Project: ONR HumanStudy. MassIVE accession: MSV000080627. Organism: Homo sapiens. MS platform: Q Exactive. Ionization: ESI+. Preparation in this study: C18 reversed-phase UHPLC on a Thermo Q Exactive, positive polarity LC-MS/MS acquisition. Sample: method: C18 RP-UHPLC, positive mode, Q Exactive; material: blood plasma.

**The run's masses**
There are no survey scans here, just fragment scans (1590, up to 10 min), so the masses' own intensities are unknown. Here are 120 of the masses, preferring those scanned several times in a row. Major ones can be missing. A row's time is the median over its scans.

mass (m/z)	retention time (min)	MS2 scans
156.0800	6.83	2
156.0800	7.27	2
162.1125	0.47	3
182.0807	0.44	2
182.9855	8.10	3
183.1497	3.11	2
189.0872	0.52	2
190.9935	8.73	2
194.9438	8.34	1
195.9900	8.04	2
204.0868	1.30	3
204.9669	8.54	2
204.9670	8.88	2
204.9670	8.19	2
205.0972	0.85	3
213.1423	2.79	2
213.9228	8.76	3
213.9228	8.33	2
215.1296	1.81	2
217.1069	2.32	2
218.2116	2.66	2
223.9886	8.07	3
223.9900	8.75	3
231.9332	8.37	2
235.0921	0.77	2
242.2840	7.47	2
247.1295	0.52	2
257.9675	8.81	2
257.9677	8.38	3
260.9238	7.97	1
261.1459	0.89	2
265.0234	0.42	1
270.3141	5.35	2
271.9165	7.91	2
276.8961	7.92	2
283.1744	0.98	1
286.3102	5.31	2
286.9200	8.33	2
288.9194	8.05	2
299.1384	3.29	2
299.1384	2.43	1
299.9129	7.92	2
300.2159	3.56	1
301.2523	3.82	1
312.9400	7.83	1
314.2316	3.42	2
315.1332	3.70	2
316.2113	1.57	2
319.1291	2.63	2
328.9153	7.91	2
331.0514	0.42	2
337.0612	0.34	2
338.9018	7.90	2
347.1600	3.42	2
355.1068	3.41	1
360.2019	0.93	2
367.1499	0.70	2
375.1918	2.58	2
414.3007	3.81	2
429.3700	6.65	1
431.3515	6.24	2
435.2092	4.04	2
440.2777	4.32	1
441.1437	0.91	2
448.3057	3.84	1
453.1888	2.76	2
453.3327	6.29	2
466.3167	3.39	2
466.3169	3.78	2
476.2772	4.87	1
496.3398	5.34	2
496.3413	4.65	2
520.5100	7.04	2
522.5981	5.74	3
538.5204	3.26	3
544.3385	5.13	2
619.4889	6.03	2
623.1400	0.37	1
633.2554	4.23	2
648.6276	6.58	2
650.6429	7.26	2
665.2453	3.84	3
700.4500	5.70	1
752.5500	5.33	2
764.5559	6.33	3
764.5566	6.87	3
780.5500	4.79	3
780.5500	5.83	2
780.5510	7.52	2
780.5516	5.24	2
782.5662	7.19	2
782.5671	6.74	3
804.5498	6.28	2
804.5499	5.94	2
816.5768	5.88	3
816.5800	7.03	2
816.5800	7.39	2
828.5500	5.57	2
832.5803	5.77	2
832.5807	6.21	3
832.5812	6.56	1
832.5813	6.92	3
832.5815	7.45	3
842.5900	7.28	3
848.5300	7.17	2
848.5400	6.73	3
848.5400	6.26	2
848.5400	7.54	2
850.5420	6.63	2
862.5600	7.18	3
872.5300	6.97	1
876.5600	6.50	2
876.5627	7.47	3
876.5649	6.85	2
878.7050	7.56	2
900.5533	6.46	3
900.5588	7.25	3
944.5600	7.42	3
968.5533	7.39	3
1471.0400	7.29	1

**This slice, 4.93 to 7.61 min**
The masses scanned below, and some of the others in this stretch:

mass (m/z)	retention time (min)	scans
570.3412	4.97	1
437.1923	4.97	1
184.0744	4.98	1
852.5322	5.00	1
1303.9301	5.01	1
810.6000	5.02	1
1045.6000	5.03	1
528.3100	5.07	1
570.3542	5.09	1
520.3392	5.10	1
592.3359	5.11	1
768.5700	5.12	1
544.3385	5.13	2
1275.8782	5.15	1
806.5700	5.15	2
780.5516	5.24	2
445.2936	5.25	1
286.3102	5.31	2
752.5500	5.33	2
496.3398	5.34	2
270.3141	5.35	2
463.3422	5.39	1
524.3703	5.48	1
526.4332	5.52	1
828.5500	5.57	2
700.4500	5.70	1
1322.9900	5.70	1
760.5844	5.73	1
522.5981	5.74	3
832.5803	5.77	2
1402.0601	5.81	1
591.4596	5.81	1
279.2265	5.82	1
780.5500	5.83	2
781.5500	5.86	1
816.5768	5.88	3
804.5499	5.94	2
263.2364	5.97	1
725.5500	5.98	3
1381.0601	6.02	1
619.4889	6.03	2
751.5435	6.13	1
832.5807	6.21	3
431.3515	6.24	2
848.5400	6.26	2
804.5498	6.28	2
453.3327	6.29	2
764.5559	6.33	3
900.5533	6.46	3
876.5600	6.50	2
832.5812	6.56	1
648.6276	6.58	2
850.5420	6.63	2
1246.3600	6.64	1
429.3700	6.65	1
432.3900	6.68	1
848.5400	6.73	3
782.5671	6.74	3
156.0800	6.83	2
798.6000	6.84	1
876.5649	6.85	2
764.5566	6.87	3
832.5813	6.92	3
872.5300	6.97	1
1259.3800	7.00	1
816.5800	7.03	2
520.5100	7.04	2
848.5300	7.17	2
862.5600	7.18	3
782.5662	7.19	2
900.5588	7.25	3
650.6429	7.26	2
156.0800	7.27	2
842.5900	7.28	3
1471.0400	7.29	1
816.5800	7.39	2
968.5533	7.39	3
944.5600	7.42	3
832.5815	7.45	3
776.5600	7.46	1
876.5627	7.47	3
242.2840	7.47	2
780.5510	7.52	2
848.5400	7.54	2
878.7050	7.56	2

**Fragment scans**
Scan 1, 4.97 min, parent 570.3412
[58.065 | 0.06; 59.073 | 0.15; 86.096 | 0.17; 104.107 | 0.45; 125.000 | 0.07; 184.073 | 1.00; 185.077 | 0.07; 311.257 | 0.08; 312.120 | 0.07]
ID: Tentatively the lipid LPC 18:1;O3 (C26H52NO10P, [M+H]+). A better scan would help confirm this. Estimated probability 0.74.
Peaks: 312.120 C11H23NO7P+; 311.257 C19H35O3+; 184.073 C5H15NO4P+; 125.000 C2H6O4P+; 104.107 C5H14NO+; 86.096 C5H12N+; 58.065 C3H8N+

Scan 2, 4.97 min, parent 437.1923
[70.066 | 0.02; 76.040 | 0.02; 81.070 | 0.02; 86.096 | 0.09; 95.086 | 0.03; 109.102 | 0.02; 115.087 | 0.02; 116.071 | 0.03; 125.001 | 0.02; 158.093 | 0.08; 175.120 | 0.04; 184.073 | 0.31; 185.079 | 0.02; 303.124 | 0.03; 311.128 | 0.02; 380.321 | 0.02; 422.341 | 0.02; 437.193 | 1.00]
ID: Low-mass fragments fit 116.071 C5H10NO2+, 95.086 C7H11+, 86.096 C5H12N+, 81.070 C6H9+, 70.066 C4H8N+. No formula scored well. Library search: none.

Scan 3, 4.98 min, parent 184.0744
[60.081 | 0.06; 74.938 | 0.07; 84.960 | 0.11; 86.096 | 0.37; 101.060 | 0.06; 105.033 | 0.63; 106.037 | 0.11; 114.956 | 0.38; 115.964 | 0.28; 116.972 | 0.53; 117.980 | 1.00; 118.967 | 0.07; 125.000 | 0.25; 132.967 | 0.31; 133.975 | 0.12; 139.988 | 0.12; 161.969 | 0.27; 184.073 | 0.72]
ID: The ion is C5H15NO4P+. May be an in-source fragment. Some main peaks are unassigned, so the spectrum may be mixed.

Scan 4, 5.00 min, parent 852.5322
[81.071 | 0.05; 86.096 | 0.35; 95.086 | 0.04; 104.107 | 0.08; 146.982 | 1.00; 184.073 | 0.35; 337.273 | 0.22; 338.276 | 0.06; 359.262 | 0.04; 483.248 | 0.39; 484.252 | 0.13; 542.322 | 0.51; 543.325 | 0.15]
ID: Tentative composition C44H80NNaO11P+. Estimated probability 0.78.
Peaks: 146.982 C2H5NaO4P+; 104.107 C5H14NO+; 95.086 C7H11+; 86.096 C5H12N+; 81.071 C6H9+

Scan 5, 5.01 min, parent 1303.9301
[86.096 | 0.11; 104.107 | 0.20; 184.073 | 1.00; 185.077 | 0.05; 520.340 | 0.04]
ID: Low-mass fragments fit 104.107 C5H14NO+, 86.096 C5H12N+. Often a marker: 104.107 (choline); isomers are possible. No formula scored well. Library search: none.

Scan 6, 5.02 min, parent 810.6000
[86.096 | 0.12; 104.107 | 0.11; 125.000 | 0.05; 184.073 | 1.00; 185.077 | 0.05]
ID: Fragments are those of a phosphatidylcholine. Mass fits PC 38:4, C46H84NO8P, as [M+H]+.
Peaks: 184.073 C5H15NO4P+; 125.000 C2H6O4P+; 104.107 C5H14NO+; 86.096 C5H12N+

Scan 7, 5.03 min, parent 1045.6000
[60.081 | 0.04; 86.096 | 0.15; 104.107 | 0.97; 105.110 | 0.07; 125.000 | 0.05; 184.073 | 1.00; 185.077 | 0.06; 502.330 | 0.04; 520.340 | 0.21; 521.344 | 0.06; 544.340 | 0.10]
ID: Low-mass fragments fit 104.107 C5H14NO+, 86.096 C5H12N+. Often a marker: 104.107 (choline); isomers are possible. No formula scored well. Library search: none.

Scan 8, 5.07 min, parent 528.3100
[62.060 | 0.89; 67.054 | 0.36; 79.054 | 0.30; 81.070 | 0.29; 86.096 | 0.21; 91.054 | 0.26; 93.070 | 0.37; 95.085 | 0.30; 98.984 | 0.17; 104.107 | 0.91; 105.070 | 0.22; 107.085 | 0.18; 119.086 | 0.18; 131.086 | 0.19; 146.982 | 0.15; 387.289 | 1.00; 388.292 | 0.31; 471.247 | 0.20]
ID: The ion is C27H47NO7P+. Estimated probability 1.00. Likely class: Glycerophospholipids.
Peaks: 387.289 C25H39O3+; 131.086 C10H11+; 119.086 C9H11+; 107.085 C8H11+; 105.070 C8H9+; 104.107 C5H14NO+; 98.984 H4O4P+; 95.085 C7H11+; 93.070 C7H9+; 91.054 C7H7+; 86.096 C5H12N+; 81.070 C6H9+; 79.054 C6H7+; 67.054 C5H7+; 62.060 C2H8NO+

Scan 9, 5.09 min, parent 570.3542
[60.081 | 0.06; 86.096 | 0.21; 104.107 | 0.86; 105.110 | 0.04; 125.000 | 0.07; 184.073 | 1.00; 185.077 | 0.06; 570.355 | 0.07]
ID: Lipid: LPC 22:5 (C30H52NO7P, [M+H]+).
Peaks: 570.355 precursor; 184.073 C5H15NO4P+; 125.000 C2H6O4P+; 104.107 C5H14NO+; 86.096 C5H12N+; 60.081 C3H10N+

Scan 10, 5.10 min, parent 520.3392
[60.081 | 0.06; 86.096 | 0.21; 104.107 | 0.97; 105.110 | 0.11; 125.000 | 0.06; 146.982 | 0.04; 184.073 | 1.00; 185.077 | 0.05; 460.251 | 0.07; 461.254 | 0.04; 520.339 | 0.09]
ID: Tentatively the lipid LPC 18:2 (C26H50NO7P, [M+H]+). Estimated probability 0.60.
Peaks: 520.339 precursor; 184.073 C5H15NO4P+; 125.000 C2H6O4P+; 104.107 C5H14NO+; 86.096 C5H12N+; 60.081 C3H10N+

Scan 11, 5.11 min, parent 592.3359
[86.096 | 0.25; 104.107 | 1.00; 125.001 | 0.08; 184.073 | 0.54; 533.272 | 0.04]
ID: Elutes with scan 9, and together they fit one molecule, C30H52NO7P, as [M+H]+ there and [M+Na]+ here. [M+Na]+ of LPC 22:5, C30H52NO7P. This ion alone may not settle the call. Estimated probability 0.90.
Peaks: 104.107 C5H14NO+; 86.096 C5H12N+

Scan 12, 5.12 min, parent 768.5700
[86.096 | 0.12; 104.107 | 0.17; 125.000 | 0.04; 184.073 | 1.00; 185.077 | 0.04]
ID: Low-mass fragments fit 104.107 C5H14NO+, 86.096 C5H12N+. Often a marker: 104.107 (choline); isomers are possible. No formula scored well. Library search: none.

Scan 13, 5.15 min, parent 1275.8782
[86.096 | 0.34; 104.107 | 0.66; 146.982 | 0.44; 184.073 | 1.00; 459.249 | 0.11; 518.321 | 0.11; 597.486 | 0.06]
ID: Tentatively the lipid PC O-24:1;O2 (C32H64NO9P, [2M+H]+). This ion alone may not settle the call. Estimated probability 0.61.
Peaks: 184.073 C5H15NO4P+; 104.107 C5H14NO+; 86.096 C5H12N+

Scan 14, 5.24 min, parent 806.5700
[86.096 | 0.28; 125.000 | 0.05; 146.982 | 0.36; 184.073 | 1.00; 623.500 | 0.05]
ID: Tentative composition C44H82NNaO8P+. Estimated probability 0.60. Likely class: Glycerophospholipids.
Peaks: 146.982 C2H5NaO4P+; 86.096 C5H12N+

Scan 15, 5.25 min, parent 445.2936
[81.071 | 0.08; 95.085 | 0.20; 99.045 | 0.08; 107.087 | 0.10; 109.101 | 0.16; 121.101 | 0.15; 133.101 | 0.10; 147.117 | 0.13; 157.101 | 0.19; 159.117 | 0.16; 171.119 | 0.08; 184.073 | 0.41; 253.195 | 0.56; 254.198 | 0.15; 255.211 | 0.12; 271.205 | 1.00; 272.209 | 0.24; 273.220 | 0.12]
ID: Low-mass fragments fit 159.117 C12H15+, 157.101 C12H13+, 147.117 C11H15+, 133.101 C10H13+, 121.101 C9H13+, 109.101 C8H13+, 95.085 C7H11+, 81.071 C6H9+. No formula scored well. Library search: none.

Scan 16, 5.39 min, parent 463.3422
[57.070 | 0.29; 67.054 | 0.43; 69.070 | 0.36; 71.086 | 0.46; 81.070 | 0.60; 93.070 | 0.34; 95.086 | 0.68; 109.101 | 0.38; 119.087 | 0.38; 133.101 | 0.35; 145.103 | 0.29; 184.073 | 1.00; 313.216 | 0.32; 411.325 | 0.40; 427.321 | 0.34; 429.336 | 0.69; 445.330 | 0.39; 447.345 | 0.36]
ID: Formula only (level 4): ion C28H47O5+; adduct uncertain.
Peaks: 445.330 C28H45O4+ (H2O lost); 427.321 C28H43O3+ (2 H2O lost); 133.101 C10H13+; 109.101 C8H13+; 95.086 C7H11+; 93.070 C7H9+; 81.070 C6H9+; 71.086 C5H11+; 69.070 C5H9+; 67.054 C5H7+; 57.070 C4H9+

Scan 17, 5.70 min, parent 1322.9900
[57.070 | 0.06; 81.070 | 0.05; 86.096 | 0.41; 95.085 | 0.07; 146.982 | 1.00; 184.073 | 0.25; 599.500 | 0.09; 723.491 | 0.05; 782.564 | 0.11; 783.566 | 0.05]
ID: Low-mass fragments fit 95.085 C7H11+, 86.096 C5H12N+, 81.070 C6H9+, 57.070 C4H9+. No formula scored well. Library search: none.

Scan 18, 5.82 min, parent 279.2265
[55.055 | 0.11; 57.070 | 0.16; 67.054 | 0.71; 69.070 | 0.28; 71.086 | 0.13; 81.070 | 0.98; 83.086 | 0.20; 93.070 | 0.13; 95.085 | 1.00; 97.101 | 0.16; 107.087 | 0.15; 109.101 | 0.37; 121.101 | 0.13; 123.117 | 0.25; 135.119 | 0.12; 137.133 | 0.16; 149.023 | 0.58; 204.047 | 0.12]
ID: Low-mass fragments fit 71.086 C5H11+, 69.070 C5H9+, 67.054 C5H7+, 57.070 C4H9+, 55.055 C4H7+. Candidate ion formulas, none certain: C13H31N2O4+, score 0.09. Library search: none.

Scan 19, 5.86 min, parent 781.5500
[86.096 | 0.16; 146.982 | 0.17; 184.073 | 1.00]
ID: Tentative composition C42H80NNaO8P+. The selected precursor is its M+1 isotope peak. Estimated probability 0.60.

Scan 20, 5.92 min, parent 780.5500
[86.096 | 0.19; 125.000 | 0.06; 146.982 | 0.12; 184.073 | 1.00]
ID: The ion is C44H79NO8P+. Estimated probability 1.00. Likely class: Glycerophospholipids.
Peaks: 184.073 C5H15NO4P+; 125.000 C2H6O4P+; 86.096 C5H12N+

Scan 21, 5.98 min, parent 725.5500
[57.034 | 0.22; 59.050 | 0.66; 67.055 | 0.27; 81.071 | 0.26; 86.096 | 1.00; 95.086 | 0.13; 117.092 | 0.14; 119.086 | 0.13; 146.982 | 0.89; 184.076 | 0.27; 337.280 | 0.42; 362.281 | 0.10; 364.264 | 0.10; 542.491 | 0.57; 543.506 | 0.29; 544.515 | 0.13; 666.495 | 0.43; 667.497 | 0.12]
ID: Low-mass fragments fit 95.086 C7H11+, 86.096 C5H12N+, 81.071 C6H9+, 67.055 C5H7+, 59.050 C3H7O+, 57.034 C3H5O+. No formula scored well. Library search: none.

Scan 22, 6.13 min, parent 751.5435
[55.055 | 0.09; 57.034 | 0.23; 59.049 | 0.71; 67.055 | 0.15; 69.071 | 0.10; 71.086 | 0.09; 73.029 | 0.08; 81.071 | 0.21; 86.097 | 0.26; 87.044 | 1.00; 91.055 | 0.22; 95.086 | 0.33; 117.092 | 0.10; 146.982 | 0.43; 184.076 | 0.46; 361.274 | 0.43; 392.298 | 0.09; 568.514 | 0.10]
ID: Low-mass fragments fit 95.086 C7H11+, 91.055 C7H7+, 87.044 C4H7O2+, 86.097 C5H12N+, 81.071 C6H9+, 73.029 C3H5O2+, 69.071 C5H9+, 67.055 C5H7+, 59.049 C3H7O+, 55.055 C4H7+. Often a marker: 91.055 (benzyl or tropylium); isomers are possible. No formula scored well. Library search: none.

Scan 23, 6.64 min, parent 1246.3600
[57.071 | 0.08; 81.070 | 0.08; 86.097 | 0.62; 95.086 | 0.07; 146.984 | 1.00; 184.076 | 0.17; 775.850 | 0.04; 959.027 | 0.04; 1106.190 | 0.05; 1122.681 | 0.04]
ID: Low-mass fragments fit 95.086 C7H11+, 81.070 C6H9+, 57.071 C4H9+. No formula scored well. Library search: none.

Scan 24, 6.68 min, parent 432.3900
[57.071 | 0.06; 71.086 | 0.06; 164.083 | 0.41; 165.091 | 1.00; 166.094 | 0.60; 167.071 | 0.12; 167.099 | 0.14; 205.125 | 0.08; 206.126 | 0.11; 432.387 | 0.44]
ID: Low-mass fragments fit 167.071 C9H11O3+, 71.086 C5H11+, 57.071 C4H9+. No formula scored well. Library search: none.

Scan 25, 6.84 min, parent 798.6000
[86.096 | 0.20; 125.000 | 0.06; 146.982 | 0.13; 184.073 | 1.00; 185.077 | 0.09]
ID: Tentative composition C45H85NO8P+.
Peaks: 184.073 C5H15NO4P+; 125.000 C2H6O4P+; 86.096 C5H12N+

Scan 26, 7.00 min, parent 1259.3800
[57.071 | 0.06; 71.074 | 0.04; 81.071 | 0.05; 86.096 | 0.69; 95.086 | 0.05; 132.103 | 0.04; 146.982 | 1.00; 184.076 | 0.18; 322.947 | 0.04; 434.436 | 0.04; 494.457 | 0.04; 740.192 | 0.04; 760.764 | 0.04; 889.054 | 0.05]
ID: Low-mass fragments fit 95.086 C7H11+, 86.096 C5H12N+, 81.071 C6H9+, 57.071 C4H9+. No formula scored well. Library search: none.

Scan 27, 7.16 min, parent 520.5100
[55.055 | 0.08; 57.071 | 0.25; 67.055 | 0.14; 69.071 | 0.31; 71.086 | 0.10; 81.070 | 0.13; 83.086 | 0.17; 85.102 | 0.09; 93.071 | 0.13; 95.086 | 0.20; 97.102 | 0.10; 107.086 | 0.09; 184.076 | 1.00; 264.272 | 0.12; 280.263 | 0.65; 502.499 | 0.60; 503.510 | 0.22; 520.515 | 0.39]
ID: Level 4: C34H66NO2+.
Peaks: 502.499 C34H64NO+ (H2O lost); 280.263 C18H34NO+; 107.086 C8H11+; 97.102 C7H13+; 95.086 C7H11+; 93.071 C7H9+; 85.102 C6H13+; 83.086 C6H11+; 81.070 C6H9+; 71.086 C5H11+; 69.071 C5H9+; 67.055 C5H7+; 57.071 C4H9+; 55.055 C4H7+

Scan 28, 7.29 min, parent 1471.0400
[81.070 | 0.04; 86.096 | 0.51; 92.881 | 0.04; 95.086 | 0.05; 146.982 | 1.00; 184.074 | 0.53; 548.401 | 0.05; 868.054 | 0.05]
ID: Low-mass fragments fit 95.086 C7H11+, 86.096 C5H12N+. No formula scored well. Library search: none.

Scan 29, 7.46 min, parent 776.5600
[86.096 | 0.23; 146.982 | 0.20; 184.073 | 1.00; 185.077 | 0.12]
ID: Tentative composition C45H79NO7P+.
Peaks: 184.073 C5H15NO4P+; 86.096 C5H12N+

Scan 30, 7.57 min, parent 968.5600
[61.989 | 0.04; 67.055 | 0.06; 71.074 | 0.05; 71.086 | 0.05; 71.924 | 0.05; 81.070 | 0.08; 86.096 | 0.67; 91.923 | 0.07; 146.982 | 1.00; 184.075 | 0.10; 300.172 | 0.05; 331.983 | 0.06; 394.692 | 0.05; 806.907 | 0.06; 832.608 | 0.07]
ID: Low-mass fragments fit 86.096 C5H12N+, 81.070 C6H9+, 71.086 C5H11+, 67.055 C5H7+. No formula scored well. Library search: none.

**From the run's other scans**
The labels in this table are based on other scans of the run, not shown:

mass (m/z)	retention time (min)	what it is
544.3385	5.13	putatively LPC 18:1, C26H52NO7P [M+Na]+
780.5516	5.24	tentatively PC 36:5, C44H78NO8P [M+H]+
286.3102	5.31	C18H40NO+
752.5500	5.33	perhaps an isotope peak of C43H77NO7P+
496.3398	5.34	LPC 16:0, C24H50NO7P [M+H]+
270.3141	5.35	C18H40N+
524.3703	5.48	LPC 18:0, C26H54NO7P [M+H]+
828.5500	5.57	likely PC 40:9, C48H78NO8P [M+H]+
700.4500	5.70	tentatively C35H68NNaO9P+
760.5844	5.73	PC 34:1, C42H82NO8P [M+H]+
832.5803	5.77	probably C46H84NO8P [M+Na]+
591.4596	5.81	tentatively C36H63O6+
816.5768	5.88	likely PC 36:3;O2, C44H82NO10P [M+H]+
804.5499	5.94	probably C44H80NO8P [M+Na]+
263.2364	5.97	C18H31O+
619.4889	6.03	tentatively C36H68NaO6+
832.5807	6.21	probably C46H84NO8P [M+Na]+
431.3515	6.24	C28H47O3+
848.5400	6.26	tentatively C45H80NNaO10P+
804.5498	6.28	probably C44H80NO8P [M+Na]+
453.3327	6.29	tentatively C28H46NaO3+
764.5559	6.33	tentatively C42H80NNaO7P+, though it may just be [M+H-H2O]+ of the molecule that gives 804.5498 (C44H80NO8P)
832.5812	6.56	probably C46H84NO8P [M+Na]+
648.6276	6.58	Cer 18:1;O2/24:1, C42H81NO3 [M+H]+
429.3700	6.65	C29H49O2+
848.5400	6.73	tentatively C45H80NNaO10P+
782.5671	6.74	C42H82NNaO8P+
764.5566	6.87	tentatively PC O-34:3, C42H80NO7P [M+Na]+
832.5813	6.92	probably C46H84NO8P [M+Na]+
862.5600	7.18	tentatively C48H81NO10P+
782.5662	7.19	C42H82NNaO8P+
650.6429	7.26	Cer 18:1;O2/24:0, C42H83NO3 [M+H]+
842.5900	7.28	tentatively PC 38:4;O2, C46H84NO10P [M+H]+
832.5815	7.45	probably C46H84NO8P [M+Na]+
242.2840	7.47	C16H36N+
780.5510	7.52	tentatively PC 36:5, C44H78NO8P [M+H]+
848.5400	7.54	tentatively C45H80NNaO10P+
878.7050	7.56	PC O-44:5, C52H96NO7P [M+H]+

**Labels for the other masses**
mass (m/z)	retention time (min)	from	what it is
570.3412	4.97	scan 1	tentatively LPC 18:1;O3, C26H52NO10P [M+H]+
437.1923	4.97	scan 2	unknown
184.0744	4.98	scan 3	probably C5H15NO4P+ (the spectrum may be mixed)
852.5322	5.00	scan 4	tentatively C44H80NNaO11P+
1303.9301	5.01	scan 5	unknown
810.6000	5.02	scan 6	PC 38:4, C46H84NO8P [M+H]+
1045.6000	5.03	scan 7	unknown
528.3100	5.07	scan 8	C27H47NO7P+
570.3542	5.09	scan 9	LPC 22:5, C30H52NO7P [M+H]+
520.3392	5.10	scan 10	tentatively LPC 18:2, C26H50NO7P [M+H]+
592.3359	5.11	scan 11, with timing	probably [M+Na]+ of the molecule that gives 570.3542 (LPC 22:5)
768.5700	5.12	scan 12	unknown
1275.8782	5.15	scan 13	tentatively PC O-24:1;O2, C32H64NO9P [2M+H]+
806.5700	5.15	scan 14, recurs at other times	tentatively C44H82NNaO8P+ (perhaps background, or a peak's tail)
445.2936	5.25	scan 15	unknown
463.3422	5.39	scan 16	C28H47O5+
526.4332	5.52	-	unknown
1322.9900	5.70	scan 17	unknown
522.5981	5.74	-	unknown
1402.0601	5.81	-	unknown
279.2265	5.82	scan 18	unknown
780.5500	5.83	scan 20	C44H79NO8P+
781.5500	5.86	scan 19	perhaps an isotope peak of C42H80NNaO8P+
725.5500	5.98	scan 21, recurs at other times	unknown (perhaps background, or a peak's tail)
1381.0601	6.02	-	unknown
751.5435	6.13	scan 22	unknown
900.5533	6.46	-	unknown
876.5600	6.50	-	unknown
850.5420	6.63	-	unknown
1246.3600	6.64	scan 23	unknown
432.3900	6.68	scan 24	unknown
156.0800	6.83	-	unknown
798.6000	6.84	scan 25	tentatively C45H85NO8P+
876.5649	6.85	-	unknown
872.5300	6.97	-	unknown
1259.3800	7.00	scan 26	unknown
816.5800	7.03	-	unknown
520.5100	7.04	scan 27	C34H66NO2+
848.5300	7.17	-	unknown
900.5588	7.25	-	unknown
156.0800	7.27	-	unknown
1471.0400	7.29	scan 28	unknown
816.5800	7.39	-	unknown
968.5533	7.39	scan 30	unknown
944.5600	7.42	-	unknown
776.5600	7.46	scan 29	tentatively C45H79NO7P+
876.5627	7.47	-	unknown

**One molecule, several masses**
- At 5.09 min, 2 masses probably come from one molecule, LPC 22:5 (C30H52NO7P): 570.3542 [M+H]+ and 592.3359 [M+Na]+.